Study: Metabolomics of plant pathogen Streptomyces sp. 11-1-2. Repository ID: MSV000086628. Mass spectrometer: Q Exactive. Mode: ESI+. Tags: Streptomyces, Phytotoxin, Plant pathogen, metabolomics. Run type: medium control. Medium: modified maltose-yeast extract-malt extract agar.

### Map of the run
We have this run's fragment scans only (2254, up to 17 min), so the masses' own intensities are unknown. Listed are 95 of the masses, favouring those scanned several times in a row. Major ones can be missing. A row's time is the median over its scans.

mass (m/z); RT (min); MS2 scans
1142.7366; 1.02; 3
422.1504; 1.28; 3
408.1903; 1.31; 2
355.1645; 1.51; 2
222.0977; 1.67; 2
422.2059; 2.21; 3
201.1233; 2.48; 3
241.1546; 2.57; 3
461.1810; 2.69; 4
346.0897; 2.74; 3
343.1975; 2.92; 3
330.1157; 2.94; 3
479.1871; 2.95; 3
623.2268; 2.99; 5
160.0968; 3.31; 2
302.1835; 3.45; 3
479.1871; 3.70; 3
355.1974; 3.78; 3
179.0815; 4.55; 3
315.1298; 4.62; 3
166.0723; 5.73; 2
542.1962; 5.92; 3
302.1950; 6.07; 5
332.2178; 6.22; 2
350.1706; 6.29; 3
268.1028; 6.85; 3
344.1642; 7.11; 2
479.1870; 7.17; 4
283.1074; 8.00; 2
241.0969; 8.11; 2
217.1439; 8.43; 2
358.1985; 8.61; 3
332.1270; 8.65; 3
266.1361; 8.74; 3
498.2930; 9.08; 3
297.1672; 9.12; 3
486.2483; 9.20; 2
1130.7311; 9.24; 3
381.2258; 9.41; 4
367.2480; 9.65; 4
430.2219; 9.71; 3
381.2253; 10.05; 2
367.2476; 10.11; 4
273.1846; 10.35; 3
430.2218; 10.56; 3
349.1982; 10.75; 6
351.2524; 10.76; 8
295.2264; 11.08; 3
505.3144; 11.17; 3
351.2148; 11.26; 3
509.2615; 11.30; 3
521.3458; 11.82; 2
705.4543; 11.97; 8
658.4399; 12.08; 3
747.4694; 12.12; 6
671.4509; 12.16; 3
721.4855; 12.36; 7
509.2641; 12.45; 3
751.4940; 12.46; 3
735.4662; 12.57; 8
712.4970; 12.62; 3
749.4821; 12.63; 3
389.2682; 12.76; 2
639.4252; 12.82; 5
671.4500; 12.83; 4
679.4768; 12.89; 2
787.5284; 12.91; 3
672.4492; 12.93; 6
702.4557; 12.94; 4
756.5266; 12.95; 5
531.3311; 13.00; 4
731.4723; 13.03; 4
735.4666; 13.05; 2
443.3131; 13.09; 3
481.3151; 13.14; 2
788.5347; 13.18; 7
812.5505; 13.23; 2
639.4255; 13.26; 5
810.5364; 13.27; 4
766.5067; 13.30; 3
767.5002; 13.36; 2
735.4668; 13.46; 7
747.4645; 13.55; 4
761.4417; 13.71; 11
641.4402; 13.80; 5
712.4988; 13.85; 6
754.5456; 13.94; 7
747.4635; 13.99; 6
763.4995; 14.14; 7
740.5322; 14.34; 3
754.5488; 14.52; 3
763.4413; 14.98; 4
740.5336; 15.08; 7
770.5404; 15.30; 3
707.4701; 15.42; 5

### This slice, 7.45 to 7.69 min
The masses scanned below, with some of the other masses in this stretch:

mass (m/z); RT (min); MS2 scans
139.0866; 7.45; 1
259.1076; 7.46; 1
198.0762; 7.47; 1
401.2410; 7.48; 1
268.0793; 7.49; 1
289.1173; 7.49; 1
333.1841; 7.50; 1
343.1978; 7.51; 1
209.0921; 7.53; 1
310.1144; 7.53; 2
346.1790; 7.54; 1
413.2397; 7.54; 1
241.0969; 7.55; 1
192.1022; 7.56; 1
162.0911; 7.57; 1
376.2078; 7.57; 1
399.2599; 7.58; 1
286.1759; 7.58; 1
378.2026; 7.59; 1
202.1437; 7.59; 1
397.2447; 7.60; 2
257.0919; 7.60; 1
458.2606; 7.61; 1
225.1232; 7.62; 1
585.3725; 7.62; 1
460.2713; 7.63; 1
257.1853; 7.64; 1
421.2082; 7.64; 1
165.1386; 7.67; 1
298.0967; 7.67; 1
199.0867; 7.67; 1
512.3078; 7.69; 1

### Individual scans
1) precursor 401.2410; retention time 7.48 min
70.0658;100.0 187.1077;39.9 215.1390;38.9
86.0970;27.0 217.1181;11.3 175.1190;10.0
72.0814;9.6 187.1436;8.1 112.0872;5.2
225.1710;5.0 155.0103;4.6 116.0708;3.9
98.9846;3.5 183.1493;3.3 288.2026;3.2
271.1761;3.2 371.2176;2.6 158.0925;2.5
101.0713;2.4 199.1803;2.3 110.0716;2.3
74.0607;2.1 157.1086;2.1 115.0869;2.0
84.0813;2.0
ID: Ion C18H33N4O6+, likely [M+H]+ of C18H32N4O6; structure open.
Possible structures for C18H32N4O6 [M+H]+ (probability):
  0.07 CC(C)CC(N)C(=O)NC(C(=O)N1CCCC1C(=O)NC(C)C(=O)O)C(C)O (in silico)
  0.03 CCC(C)C(N)C(=O)NC(C(=O)N1CCCC1C(=O)NC(C)C(=O)O)C(C)O (in silico)
  0.90 other
Assigned peaks:
  m/z 70.0658 C4H8N+
  m/z 72.0814 C4H10N+
  m/z 86.0970 C5H12N+
  m/z 112.0872 C5H10N3+
  m/z 175.1190 C6H15N4O2+
  m/z 187.1077 C8H15N2O3+
  m/z 187.1436 C9H19N2O2+
  m/z 215.1390 C10H19N2O3+ (loss of C8H14N2O3)
  m/z 217.1181 C9H17N2O4+ (loss of C9H16N2O2)
  m/z 225.1710 C11H21N4O+ (loss of C7H12O5)

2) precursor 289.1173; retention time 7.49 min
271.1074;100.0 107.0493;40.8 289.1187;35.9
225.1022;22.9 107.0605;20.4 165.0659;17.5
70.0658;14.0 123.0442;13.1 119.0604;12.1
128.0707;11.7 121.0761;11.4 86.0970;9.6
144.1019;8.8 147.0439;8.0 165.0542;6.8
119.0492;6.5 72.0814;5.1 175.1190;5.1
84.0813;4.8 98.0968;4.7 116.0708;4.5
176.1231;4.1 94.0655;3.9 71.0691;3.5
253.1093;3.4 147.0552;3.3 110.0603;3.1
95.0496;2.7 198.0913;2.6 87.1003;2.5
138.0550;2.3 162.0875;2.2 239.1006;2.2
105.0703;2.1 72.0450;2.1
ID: Ion C15H17N2O4+, likely [M+H]+ of C15H16N2O4; structure open.
Assigned peaks:
  m/z 70.0658 C4H8N+
  m/z 72.0814 C4H10N+
  m/z 84.0813 C5H10N+
  m/z 86.0970 C5H12N+
  m/z 98.0968 C6H12N+ (loss of C9H5NO4)
  m/z 107.0493 C7H7O+ (loss of C8H10N2O3)
  m/z 107.0605 C6H7N2+ (loss of C9H10O4)
  m/z 116.0708 C5H10NO2+ (loss of C10H7NO2)
  m/z 119.0492 C8H7O+ (loss of C7H10N2O3)
  m/z 119.0604 C7H7N2+ (loss of C8H10O4)
  m/z 121.0761 C7H9N2+ (loss of C8H8O4)
  m/z 123.0442 C7H7O2+ (loss of C8H10N2O2)
  m/z 128.0707 C6H10NO2+ (loss of C9H7NO2)
  m/z 147.0439 C9H7O2+ (loss of C6H10N2O2)
  m/z 165.0542 C9H9O3+ (loss of C6H8N2O)
  m/z 165.0659 C8H9N2O2+ (loss of C7H8O2)
  m/z 225.1022 C14H13N2O+ (loss of CH2O2 + H2O)
  m/z 271.1074 C15H15N2O3+ (loss of H2O)
  m/z 289.1187 precursor

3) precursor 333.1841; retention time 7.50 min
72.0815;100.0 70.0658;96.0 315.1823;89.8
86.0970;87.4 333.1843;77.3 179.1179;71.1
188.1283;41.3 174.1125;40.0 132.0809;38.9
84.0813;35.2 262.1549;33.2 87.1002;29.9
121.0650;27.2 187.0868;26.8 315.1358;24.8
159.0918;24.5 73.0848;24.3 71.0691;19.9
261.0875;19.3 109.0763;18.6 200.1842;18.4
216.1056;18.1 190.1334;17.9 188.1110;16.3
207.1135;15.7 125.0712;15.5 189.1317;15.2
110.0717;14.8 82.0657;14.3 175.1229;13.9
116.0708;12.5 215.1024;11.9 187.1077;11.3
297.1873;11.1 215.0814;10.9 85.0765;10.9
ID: Fragments with one fitting formula: 174.1125 C8H16NO3+, 159.0918 C10H11N2+, 132.0809 C9H10N+, 125.0712 C6H9N2O+, 121.0650 C8H9O+, 116.0708 C5H10NO2+, 110.0717 C5H8N3+, 109.0763 C6H9N2+, 86.0970 C5H12N+, 85.0765 C4H9N2+, 84.0813 C5H10N+, 82.0657 C5H8N+. Commonly read as 159.0918 (tryptophan immonium), 86.0970 (leucine or isoleucine immonium), 84.0813 (lysine or pipecolate immonium), though other structures fit.

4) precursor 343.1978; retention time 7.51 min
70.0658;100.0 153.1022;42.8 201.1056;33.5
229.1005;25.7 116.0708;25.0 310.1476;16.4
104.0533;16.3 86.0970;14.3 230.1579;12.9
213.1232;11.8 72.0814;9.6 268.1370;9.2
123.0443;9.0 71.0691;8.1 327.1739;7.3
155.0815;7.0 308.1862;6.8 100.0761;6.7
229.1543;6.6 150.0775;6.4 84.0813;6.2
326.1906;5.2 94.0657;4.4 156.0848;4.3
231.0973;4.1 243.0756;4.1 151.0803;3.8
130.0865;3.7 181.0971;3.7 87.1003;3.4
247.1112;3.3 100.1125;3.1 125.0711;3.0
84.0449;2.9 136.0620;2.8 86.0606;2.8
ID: Fragments with one fitting formula: 155.0815 C7H11N2O2+, 153.1022 C8H13N2O+, 150.0775 C6H8N5+, 123.0443 C7H7O2+, 116.0708 C5H10NO2+, 100.0761 C5H10NO+, 86.0970 C5H12N+, 84.0813 C5H10N+.

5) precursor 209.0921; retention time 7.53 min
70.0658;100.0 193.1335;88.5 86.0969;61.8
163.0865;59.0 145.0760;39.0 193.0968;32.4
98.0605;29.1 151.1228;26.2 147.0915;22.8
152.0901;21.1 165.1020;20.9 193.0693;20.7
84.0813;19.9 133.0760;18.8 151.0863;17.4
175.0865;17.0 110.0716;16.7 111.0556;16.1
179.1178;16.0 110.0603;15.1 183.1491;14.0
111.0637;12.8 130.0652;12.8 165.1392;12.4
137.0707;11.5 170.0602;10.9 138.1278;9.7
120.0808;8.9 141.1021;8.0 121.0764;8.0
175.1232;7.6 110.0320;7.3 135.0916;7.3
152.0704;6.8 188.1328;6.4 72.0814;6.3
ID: Ion C10H13N2O3+, likely [M+H]+ of C10H12N2O3; structure open.
Assigned peaks:
  m/z 70.0658 C4H8N+ (loss of C6H5NO3)
  m/z 72.0814 C4H10N+ (loss of C6H3NO3)
  m/z 84.0813 C5H10N+ (loss of C5H3NO3)
  m/z 98.0605 C5H8NO+ (loss of C5H5NO2)
  m/z 110.0603 C6H8NO+ (loss of C4H5NO2)
  m/z 111.0556 C5H7N2O+ (loss of C5H6O2)
  m/z 120.0808 C8H10N+ (loss of C2H3NO3)
  m/z 121.0764 C7H9N2+ (loss of C3H4O3)
  m/z 130.0652 C9H8N+ (loss of CH5NO3)
  m/z 133.0760 C8H9N2+ (loss of C2H4O3)
  m/z 135.0916 C8H11N2+ (loss of C2H2O3)
  m/z 137.0707 C7H9N2O+ (loss of C3H4O2)
  m/z 145.0760 C9H9N2+ (loss of CH2O2 + H2O)
  m/z 147.0915 C9H11N2+ (loss of CH2O3)
  m/z 151.0863 C8H11N2O+ (loss of C2H2O2)
  m/z 152.0704 C8H10NO2+ (loss of C2H3NO)
  m/z 163.0865 C9H11N2O+ (loss of CH2O2)
  m/z 165.1020 C9H13N2O+ (loss of CO2)

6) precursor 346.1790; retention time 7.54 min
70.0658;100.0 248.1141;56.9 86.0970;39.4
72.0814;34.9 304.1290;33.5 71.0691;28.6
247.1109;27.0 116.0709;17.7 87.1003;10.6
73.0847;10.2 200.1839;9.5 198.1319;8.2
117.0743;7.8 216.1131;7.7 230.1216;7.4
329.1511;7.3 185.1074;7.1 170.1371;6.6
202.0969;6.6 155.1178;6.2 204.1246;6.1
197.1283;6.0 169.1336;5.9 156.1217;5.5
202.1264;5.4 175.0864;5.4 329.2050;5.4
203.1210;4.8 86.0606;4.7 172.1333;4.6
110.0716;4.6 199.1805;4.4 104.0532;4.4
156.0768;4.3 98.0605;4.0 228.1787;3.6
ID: Ion C15H28N3O4S+, likely [M+H]+ of C15H27N3O4S; structure open.
Assigned peaks:
  m/z 70.0658 C4H8N+
  m/z 72.0814 C4H10N+
  m/z 86.0606 C4H8NO+
  m/z 86.0970 C5H12N+
  m/z 98.0605 C5H8NO+
  m/z 104.0532 C4H10NS+
  m/z 110.0716 C5H8N3+
  m/z 116.0709 C5H10NO2+
  m/z 155.1178 C8H15N2O+ (loss of C7H13NO3S)
  m/z 156.0768 C6H10N3O2+ (loss of C9H18O2S)
  m/z 169.1336 C9H17N2O+ (loss of C6H11NO3S)
  m/z 172.1333 C9H18NO2+ (loss of C6H10N2O2S)
  m/z 175.0864 C10H11N2O+
  m/z 185.1074 C12H13N2+
  m/z 197.1283 C10H17N2O2+ (loss of C5H11NO2S)
  m/z 198.1319 C11H20NS+ (loss of C4H8N2O4)
  m/z 199.1805 C11H23N2O+ (loss of C4H5NO3S)
  m/z 202.1264 C10H20NOS+ (loss of C5H8N2O3)
  m/z 203.1210 C9H19N2OS+ (loss of C6H9NO3)
  m/z 216.1131 C12H14N3O+
  m/z 230.1216 C11H20NO2S+ (loss of C4H8N2O2)
  m/z 247.1109 C10H19N2O3S+ (loss of C5H9NO)

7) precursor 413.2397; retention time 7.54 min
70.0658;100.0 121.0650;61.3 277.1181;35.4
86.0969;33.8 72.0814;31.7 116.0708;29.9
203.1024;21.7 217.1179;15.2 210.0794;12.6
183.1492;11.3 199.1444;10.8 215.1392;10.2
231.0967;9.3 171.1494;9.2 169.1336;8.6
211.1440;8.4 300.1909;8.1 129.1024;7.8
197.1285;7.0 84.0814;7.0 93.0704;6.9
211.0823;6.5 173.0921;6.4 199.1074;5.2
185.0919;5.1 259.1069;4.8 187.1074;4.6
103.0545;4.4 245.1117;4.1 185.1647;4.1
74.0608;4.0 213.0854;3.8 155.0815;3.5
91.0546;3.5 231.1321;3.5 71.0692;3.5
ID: Ion C19H33N4O6+, likely [M+H]+ of C19H32N4O6; structure open.
Assigned peaks:
  m/z 70.0658 C4H8N+
  m/z 72.0814 C4H10N+
  m/z 74.0608 C3H8NO+
  m/z 84.0814 C5H10N+
  m/z 86.0969 C5H12N+
  m/z 93.0704 C7H9+
  m/z 103.0545 C8H7+
  m/z 116.0708 C5H10NO2+
  m/z 121.0650 C8H9O+
  m/z 129.1024 C6H13N2O+
  m/z 169.1336 C9H17N2O+
  m/z 171.1494 C9H19N2O+
  m/z 173.0921 C7H13N2O3+
  m/z 183.1492 C10H19N2O+
  m/z 185.0919 C8H13N2O3+
  m/z 185.1647 C10H21N2O+
  m/z 187.1074 C8H15N2O3+
  m/z 197.1285 C10H17N2O2+
  m/z 199.1074 C9H15N2O3+
  m/z 199.1444 C10H19N2O2+
  m/z 203.1024 C8H15N2O4+
  m/z 210.0794 C13H10N2O+•
  m/z 211.0823 C8H11N4O3+
  m/z 211.1440 C11H19N2O2+
  m/z 215.1392 C10H19N2O3+ (loss of C9H14N2O3)
  m/z 217.1179 C9H17N2O4+ (loss of C10H16N2O2)

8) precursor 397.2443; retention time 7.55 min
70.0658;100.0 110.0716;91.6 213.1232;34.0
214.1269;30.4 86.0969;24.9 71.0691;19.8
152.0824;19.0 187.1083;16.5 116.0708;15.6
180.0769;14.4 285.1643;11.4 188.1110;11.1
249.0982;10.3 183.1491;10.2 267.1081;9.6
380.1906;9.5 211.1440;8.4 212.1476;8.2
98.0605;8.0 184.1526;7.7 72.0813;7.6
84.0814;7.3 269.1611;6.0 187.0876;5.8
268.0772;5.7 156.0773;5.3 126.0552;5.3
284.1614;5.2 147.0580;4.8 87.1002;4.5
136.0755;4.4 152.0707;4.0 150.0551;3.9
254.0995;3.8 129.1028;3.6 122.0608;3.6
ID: Ion C19H33N4O5+, likely [M+H]+ of C19H32N4O5; structure open. A better scan would help confirm this.
Assigned peaks:
  m/z 70.0658 C4H8N+
  m/z 72.0813 C4H10N+
  m/z 84.0814 C5H10N+
  m/z 86.0969 C5H12N+
  m/z 98.0605 C5H8NO+
  m/z 110.0716 C5H8N3+
  m/z 116.0708 C5H10NO2+
  m/z 126.0552 C6H8NO2+
  m/z 136.0755 C8H10NO+
  m/z 152.0707 C8H10NO2+
  m/z 152.0824 C7H10N3O+
  m/z 156.0773 C6H10N3O2+
  m/z 180.0769 C8H10N3O2+
  m/z 183.1491 C10H19N2O+
  m/z 187.0876 C11H11N2O+
  m/z 187.1083 C8H15N2O3+
  m/z 211.1440 C11H19N2O2+ (loss of C8H14N2O3)
  m/z 213.1232 C10H17N2O3+ (loss of C9H16N2O2)
  m/z 269.1611 C12H21N4O3+ (loss of C7H12O2)
  m/z 284.1614 C13H22N3O4+ (loss of C6H11NO)

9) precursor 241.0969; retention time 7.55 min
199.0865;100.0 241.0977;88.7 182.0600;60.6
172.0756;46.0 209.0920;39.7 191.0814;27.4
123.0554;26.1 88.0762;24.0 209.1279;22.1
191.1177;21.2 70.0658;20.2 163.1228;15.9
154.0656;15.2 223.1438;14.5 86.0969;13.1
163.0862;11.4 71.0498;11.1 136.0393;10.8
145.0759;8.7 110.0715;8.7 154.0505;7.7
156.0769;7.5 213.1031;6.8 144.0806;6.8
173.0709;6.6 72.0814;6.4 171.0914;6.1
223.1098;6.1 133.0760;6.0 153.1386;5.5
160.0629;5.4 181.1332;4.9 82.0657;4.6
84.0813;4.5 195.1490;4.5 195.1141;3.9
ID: Ion C14H13N2O2+, likely [M+H]+ of C14H12N2O2; structure open.
Assigned peaks:
  m/z 70.0658 C4H8N+ (loss of C10H5NO2)
  m/z 71.0498 C4H7O+ (loss of C10H6N2O)
  m/z 82.0657 C5H8N+ (loss of C9H5NO2)
  m/z 123.0554 C6H7N2O+ (loss of C8H6O)
  m/z 133.0760 C8H9N2+ (loss of C6H4O2)
  m/z 136.0393 C7H6NO2+ (loss of C7H7N)
  m/z 144.0806 C10H10N+ (loss of C4H3NO2)
  m/z 145.0759 C9H9N2+ (loss of C5H4O2)
  m/z 154.0656 C11H8N+ (loss of C3H5NO2)
  m/z 171.0914 C11H11N2+ (loss of C3H2O2)
  m/z 172.0756 C11H10NO+ (loss of C3H3NO)
  m/z 173.0709 C10H9N2O+ (loss of C4H4O)
  m/z 182.0600 C12H8NO+ (loss of C2H5NO)
  m/z 191.0814 C10H11N2O2+ (loss of C4H2)
  m/z 199.0865 C12H11N2O+ (loss of C2H2O)
  m/z 213.1031 C13H13N2O+ (loss of CO)
  m/z 241.0977 precursor

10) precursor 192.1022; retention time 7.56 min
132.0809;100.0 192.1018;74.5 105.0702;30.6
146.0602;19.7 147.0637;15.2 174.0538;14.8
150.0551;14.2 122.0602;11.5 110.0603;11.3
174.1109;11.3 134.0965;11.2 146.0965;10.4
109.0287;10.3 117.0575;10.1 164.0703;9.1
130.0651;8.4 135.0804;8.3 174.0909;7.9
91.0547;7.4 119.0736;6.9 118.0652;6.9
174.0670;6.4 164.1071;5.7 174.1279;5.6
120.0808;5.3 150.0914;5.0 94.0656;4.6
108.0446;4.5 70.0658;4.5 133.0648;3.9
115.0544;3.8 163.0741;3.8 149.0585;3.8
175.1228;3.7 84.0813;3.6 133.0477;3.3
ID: Ion formula C11H14NO2+; adduct and structure open.
Assigned peaks:
  m/z 70.0658 C4H8N+ (loss of C7H6O2)
  m/z 91.0547 C7H7+ (loss of C4H7NO2)
  m/z 94.0656 C6H8N+ (loss of C5H6O2)
  m/z 105.0702 C8H9+ (loss of C3H5NO2)
  m/z 108.0446 C6H6NO+ (loss of C5H8O)
  m/z 109.0287 C6H5O2+ (loss of C5H9N)
  m/z 110.0603 C6H8NO+ (loss of C5H6O)
  m/z 117.0575 C8H7N+•
  m/z 118.0652 C8H8N+ (loss of C3H6O2)
  m/z 120.0808 C8H10N+ (loss of C3H4O2)
  m/z 122.0602 C7H8NO+ (loss of C4H6O)
  m/z 130.0651 C9H8N+ (loss of C2H6O2)
  m/z 132.0809 C9H10N+ (loss of C2H4O2)
  m/z 134.0965 C9H12N+ (loss of C2H2O2)
  m/z 135.0804 C9H11O+ (loss of C2H3NO)
  m/z 146.0602 C9H8NO+ (loss of C2H6O)
  m/z 146.0965 C10H12N+ (loss of CH2O2)
  m/z 150.0551 C8H8NO2+ (loss of C3H6)
  m/z 150.0914 C9H12NO+ (loss of C2H2O)
  m/z 164.0703 C9H10NO2+ (loss of C2H4)
  m/z 164.1071 C10H14NO+ (loss of CO)
  m/z 174.0909 C11H12NO+ (loss of H2O)
  m/z 192.1018 precursor

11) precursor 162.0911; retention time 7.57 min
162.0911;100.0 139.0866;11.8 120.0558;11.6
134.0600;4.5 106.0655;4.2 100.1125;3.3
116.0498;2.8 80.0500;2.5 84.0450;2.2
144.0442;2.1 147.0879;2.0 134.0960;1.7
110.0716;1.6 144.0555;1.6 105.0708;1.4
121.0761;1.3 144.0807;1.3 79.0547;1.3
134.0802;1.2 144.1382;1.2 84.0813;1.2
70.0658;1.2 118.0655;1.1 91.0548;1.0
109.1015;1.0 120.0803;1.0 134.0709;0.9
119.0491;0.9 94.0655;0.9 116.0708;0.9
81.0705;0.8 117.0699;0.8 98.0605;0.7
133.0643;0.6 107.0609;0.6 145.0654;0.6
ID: Ion formula probably C10H12NO+.

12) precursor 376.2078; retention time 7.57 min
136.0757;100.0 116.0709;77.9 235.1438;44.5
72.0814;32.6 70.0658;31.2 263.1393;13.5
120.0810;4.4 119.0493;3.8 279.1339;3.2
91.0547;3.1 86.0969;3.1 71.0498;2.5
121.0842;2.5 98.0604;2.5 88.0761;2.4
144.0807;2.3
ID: Ion formula probably C16H30N3O7+. This ion alone may not settle the call.
Assigned peaks:
  m/z 70.0658 C4H8N+
  m/z 72.0814 C4H10N+
  m/z 116.0709 C5H10NO2+
  m/z 120.0810 C8H10N+
  m/z 136.0757 C8H10NO+
  m/z 235.1438 C13H19N2O2+
  m/z 263.1393 C14H19N2O3+

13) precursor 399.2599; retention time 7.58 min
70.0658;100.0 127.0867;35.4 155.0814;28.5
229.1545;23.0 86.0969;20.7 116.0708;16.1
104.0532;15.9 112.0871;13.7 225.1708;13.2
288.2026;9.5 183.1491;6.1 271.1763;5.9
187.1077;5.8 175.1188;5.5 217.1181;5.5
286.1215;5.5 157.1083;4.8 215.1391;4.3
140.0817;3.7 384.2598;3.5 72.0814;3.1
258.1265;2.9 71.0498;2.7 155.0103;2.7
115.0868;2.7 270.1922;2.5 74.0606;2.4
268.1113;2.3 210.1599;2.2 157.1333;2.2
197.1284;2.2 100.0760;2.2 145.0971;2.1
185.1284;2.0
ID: Ion C19H35N4O5+, likely [M+H]+ of C19H34N4O5; structure open.
Assigned peaks:
  m/z 70.0658 C4H8N+
  m/z 86.0969 C5H12N+
  m/z 112.0871 C5H10N3+
  m/z 116.0708 C5H10NO2+
  m/z 127.0867 C6H11N2O+
  m/z 155.0814 C7H11N2O2+
  m/z 157.1083 C6H13N4O+
  m/z 175.1188 C6H15N4O2+
  m/z 183.1491 C10H19N2O+
  m/z 187.1077 C8H15N2O3+
  m/z 215.1391 C10H19N2O3+ (loss of C9H16N2O2)
  m/z 217.1181 C9H17N2O4+ (loss of C10H18N2O)
  m/z 225.1708 C11H21N4O+ (loss of C8H14O4)
  m/z 229.1545 C11H21N2O3+ (loss of C8H14N2O2)
  m/z 271.1763 C12H23N4O3+ (loss of C7H12O2)

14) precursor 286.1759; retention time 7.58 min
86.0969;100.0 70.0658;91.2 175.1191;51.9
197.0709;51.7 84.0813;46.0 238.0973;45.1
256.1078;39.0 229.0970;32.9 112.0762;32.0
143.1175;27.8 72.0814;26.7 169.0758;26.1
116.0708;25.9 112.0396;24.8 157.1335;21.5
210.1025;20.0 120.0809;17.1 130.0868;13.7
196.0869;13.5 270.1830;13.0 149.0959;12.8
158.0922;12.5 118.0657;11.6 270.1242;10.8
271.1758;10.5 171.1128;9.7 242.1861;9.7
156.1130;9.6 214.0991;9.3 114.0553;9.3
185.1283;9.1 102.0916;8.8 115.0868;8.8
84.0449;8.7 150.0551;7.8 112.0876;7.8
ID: Ion formula probably C13H24N3O4+.
Assigned peaks:
  m/z 70.0658 C4H8N+
  m/z 72.0814 C4H10N+
  m/z 84.0449 C4H6NO+
  m/z 84.0813 C5H10N+
  m/z 86.0969 C5H12N+
  m/z 102.0916 C5H12NO+ (loss of C8H12N2O3)
  m/z 112.0396 C5H6NO2+ (loss of C8H18N2O2)
  m/z 112.0762 C6H10NO+ (loss of C7H14N2O3)
  m/z 112.0876 C5H10N3+ (loss of C8H14O4)
  m/z 114.0553 C5H8NO2+ (loss of C8H16N2O2)
  m/z 115.0868 C5H11N2O+ (loss of C8H13NO3)
  m/z 116.0708 C5H10NO2+ (loss of C8H14N2O2)
  m/z 118.0657 C8H8N+
  m/z 120.0809 C8H10N+ (loss of C5H14N2O4)
  m/z 130.0868 C6H12NO2+ (loss of C7H12N2O2)
  m/z 143.1175 C7H15N2O+ (loss of C6H9NO3)
  m/z 149.0959 C10H13O+ (loss of C3H11N3O3)
  m/z 150.0551 C8H8NO2+
  m/z 156.1130 C7H14N3O+ (loss of C6H10O3)
  m/z 157.1335 C8H17N2O+ (loss of C5H7NO3)
  m/z 158.0922 C6H12N3O2+ (loss of C7H12O2)
  m/z 169.0758 C11H9N2+
  m/z 171.1128 C8H15N2O2+ (loss of C5H9NO2)
  m/z 185.1283 C9H17N2O2+ (loss of C4H7NO2)
  m/z 242.1861 C12H24N3O2+ (loss of CO2)

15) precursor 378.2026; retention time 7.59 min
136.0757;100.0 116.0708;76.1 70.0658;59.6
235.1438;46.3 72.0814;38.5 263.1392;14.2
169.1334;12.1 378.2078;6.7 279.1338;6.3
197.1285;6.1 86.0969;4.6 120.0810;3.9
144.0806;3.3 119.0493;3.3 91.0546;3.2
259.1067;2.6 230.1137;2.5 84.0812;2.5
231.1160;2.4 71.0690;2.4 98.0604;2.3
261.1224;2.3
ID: Ion C19H28N3O5+, likely [M+H]+ of C19H27N3O5; structure open. Likely class: Carboxylic acids and derivatives.
Possible structures for C19H27N3O5 [M+H]+ (probability):
  0.27 Val-Tyr-Pro, CC(C)C(N)C(=O)NC(Cc1ccc(O)cc1)C(=O)N1CCCC1C(=O)O
  0.20 Tyr-Val-Pro, CC(C)C(NC(=O)C(N)Cc1ccc(O)cc1)C(=O)N1CCCC1C(=O)O
  0.53 other
Assigned peaks:
  m/z 70.0658 C4H8N+
  m/z 72.0814 C4H10N+
  m/z 86.0969 C5H12N+
  m/z 116.0708 C5H10NO2+
  m/z 136.0757 C8H10NO+
  m/z 169.1334 C9H17N2O+
  m/z 197.1285 C10H17N2O2+ (loss of C9H11NO3)
  m/z 235.1438 C13H19N2O2+ (loss of C6H9NO3)
  m/z 263.1392 C14H19N2O3+ (loss of C5H9NO2)
  m/z 279.1338 C14H19N2O4+ (loss of C5H9NO)

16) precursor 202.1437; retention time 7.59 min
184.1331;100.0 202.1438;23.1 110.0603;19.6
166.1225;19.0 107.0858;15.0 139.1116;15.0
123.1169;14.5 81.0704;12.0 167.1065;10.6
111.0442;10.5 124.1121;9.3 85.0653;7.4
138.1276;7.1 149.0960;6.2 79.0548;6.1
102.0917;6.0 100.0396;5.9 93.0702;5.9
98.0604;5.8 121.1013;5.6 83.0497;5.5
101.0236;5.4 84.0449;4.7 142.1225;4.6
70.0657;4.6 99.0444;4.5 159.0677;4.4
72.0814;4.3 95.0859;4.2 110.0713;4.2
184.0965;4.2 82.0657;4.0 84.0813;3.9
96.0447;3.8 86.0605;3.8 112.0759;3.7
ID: Ion C10H20NO3+, likely [M+H]+ of C10H19NO3; structure open.
Possible structures for C10H19NO3 [M+H]+ (probability):
  0.22 4-amino-5-oxodecanoic acid, CCCCCC(=O)C(N)CCC(=O)O
  0.04 8(S)-Amino-2(R)-methyl-7-oxononanoic acid, CC(N)C(=O)CCCCC(C)C(=O)O
  0.74 other
Assigned peaks:
  m/z 70.0657 C4H8N+ (loss of C6H12O3)
  m/z 72.0814 C4H10N+ (loss of C6H10O3)
  m/z 79.0548 C6H7+
  m/z 81.0704 C6H9+ (loss of C4H11NO3)
  m/z 82.0657 C5H8N+ (loss of C5H12O3)
  m/z 83.0497 C5H7O+ (loss of C5H13NO2)
  m/z 84.0449 C4H6NO+ (loss of C6H14O2)
  m/z 85.0653 C5H9O+ (loss of C5H11NO2)
  m/z 93.0702 C7H9+
  m/z 95.0859 C7H11+ (loss of C3H9NO3)
  m/z 98.0604 C5H8NO+ (loss of C5H12O2)
  m/z 99.0444 C5H7O2+ (loss of C5H13NO)
  m/z 100.0396 C4H6NO2+ (loss of C6H14O)
  m/z 101.0236 C4H5O3+ (loss of C6H15N)
  m/z 102.0917 C5H12NO+ (loss of C5H8O2)
  m/z 107.0858 C8H11+
  m/z 110.0603 C6H8NO+
  m/z 111.0442 C6H7O2+
  m/z 121.1013 C9H13+
  m/z 123.1169 C9H15+ (loss of CH5NO3)
  m/z 124.1121 C8H14N+ (loss of C2H6O3)
  m/z 138.1276 C9H16N+ (loss of CH2O2 + H2O)
  m/z 139.1116 C9H15O+ (loss of CH5NO2)
  m/z 142.1225 C8H16NO+ (loss of C2H4O2)
  m/z 149.0960 C10H13O+ (loss of 2 H2O + NH3)
  m/z 166.1225 C10H16NO+ (loss of 2 H2O)
  m/z 167.1065 C10H15O2+ (loss of H2O + NH3)
  m/z 184.1331 C10H18NO2+ (loss of H2O)
  m/z 202.1438 precursor

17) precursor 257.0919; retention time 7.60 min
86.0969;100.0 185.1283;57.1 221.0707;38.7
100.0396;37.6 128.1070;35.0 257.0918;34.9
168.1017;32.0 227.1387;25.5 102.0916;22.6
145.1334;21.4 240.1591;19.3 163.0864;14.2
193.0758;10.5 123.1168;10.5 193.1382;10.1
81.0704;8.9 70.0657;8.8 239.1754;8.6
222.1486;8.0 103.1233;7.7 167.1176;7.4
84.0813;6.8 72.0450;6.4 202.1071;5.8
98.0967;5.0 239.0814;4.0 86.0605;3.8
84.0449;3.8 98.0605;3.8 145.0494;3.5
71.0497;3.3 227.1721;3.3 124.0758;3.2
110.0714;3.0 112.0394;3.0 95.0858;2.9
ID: Ion formula probably C14H13N2O3+.

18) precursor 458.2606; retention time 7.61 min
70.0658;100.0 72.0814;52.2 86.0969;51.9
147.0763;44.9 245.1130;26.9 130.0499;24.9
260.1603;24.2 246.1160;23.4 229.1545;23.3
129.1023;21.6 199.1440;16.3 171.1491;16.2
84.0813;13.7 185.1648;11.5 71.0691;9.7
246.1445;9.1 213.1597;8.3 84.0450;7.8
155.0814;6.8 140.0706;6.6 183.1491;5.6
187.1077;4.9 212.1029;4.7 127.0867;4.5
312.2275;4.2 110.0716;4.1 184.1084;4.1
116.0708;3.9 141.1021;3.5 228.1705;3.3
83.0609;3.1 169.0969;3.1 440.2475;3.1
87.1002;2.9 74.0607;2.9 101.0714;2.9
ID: Ion C20H36N5O7+, likely [M+H]+ of C20H35N5O7; structure open.
Assigned peaks:
  m/z 70.0658 C4H8N+
  m/z 72.0814 C4H10N+
  m/z 84.0450 C4H6NO+
  m/z 84.0813 C5H10N+
  m/z 86.0969 C5H12N+
  m/z 110.0716 C5H8N3+
  m/z 127.0867 C6H11N2O+
  m/z 129.1023 C6H13N2O+
  m/z 130.0499 C5H8NO3+
  m/z 140.0706 C7H10NO2+
  m/z 147.0763 C5H11N2O3+
  m/z 155.0814 C7H11N2O2+
  m/z 171.1491 C9H19N2O+
  m/z 183.1491 C10H19N2O+
  m/z 184.1084 C8H14N3O2+
  m/z 185.1648 C10H21N2O+
  m/z 187.1077 C8H15N2O3+
  m/z 199.1440 C10H19N2O2+
  m/z 212.1029 C9H14N3O3+
  m/z 213.1597 C11H21N2O2+
  m/z 229.1545 C11H21N2O3+
  m/z 245.1130 C10H17N2O5+
  m/z 246.1160 C17H14N2+•
  m/z 246.1445 C10H20N3O4+
  m/z 260.1603 C11H22N3O4+ (loss of C9H14N2O3)

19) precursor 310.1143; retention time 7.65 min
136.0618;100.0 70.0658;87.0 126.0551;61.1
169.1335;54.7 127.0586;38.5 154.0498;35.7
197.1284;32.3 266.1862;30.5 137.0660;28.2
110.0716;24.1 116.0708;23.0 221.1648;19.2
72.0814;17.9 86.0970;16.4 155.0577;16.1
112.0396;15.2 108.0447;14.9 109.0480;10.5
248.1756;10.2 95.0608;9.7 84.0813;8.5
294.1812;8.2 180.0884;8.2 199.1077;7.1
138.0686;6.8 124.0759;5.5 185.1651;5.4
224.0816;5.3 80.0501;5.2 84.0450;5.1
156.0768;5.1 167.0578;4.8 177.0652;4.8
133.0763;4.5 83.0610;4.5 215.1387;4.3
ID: Ion C12H16N5O5+, likely [M+H]+ of C12H15N5O5; structure open. A better scan would help confirm this.
Possible structures for C12H15N5O5 [M+H]+ (probability):
  0.25 CC(=O)Nc1ncnc2c1ncn2C1OC(CO)C(O)C1O
  0.04 CC(=O)OCC1OC(n2cnc3c(N)ncnc32)C(O)C1O
  0.71 other
Assigned peaks:
  m/z 70.0658 C4H8N+
  m/z 72.0814 C4H10N+
  m/z 80.0501 C5H6N+
  m/z 83.0610 C4H7N2+
  m/z 84.0450 C4H6NO+
  m/z 84.0813 C5H10N+
  m/z 86.0970 C5H12N+
  m/z 95.0608 C5H7N2+
  m/z 108.0447 C6H6NO+
  m/z 110.0716 C5H8N3+
  m/z 112.0396 C5H6NO2+ (loss of C7H10N4O3)
  m/z 116.0708 C5H10NO2+ (loss of C7H6N4O3)
  m/z 124.0759 C7H10NO+ (loss of C5H6N4O4)
  m/z 126.0551 C6H8NO2+ (loss of C6H8N4O3)
  m/z 133.0763 C8H9N2+ (loss of C4H7N3O5)
  m/z 136.0618 C5H6N5+ (loss of C7H10O5)
  m/z 154.0498 C7H8NO3+ (loss of C5H8N4O2)
  m/z 155.0577 C7H9NO3+•
  m/z 156.0768 C6H10N3O2+ (loss of C6H6N2O3)
  m/z 177.0652 C9H9N2O2+ (loss of C3H7N3O3)
  m/z 180.0884 C7H10N5O+ (loss of C5H6O4)
  m/z 199.1077 C9H15N2O3+ (loss of C3HN3O2)

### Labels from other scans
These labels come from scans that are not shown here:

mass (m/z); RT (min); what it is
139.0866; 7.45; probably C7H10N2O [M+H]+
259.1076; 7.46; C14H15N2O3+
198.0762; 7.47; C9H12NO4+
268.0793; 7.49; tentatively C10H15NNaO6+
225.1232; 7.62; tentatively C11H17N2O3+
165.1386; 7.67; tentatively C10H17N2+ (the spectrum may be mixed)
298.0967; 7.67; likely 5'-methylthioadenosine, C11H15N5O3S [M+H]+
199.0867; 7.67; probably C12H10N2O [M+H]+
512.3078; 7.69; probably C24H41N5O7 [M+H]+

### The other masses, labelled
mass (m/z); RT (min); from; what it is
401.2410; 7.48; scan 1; probably C18H32N4O6 [M+H]+
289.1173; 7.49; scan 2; probably C15H16N2O4 [M+H]+
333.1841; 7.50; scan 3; unlabelled
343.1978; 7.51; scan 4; unlabelled
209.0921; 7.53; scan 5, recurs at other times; probably C10H12N2O3 [M+H]+ (perhaps background, or a peak's tail)
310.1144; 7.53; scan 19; probably C12H15N5O5 [M+H]+
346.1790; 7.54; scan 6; probably C15H27N3O4S [M+H]+
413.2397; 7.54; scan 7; probably C19H32N4O6 [M+H]+
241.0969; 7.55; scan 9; probably C14H12N2O2 [M+H]+
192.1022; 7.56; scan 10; C11H14NO2+
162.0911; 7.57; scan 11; tentatively C10H12NO+
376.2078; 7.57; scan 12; tentatively C16H30N3O7+
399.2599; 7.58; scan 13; probably C19H34N4O5 [M+H]+
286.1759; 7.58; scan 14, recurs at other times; tentatively C13H24N3O4+ (perhaps background, or a peak's tail)
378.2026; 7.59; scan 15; probably C19H27N3O5 [M+H]+
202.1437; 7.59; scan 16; probably C10H19NO3 [M+H]+
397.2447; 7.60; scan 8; probably C19H32N4O5 [M+H]+
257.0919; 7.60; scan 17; tentatively C14H13N2O3+
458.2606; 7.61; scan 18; probably C20H35N5O7 [M+H]+
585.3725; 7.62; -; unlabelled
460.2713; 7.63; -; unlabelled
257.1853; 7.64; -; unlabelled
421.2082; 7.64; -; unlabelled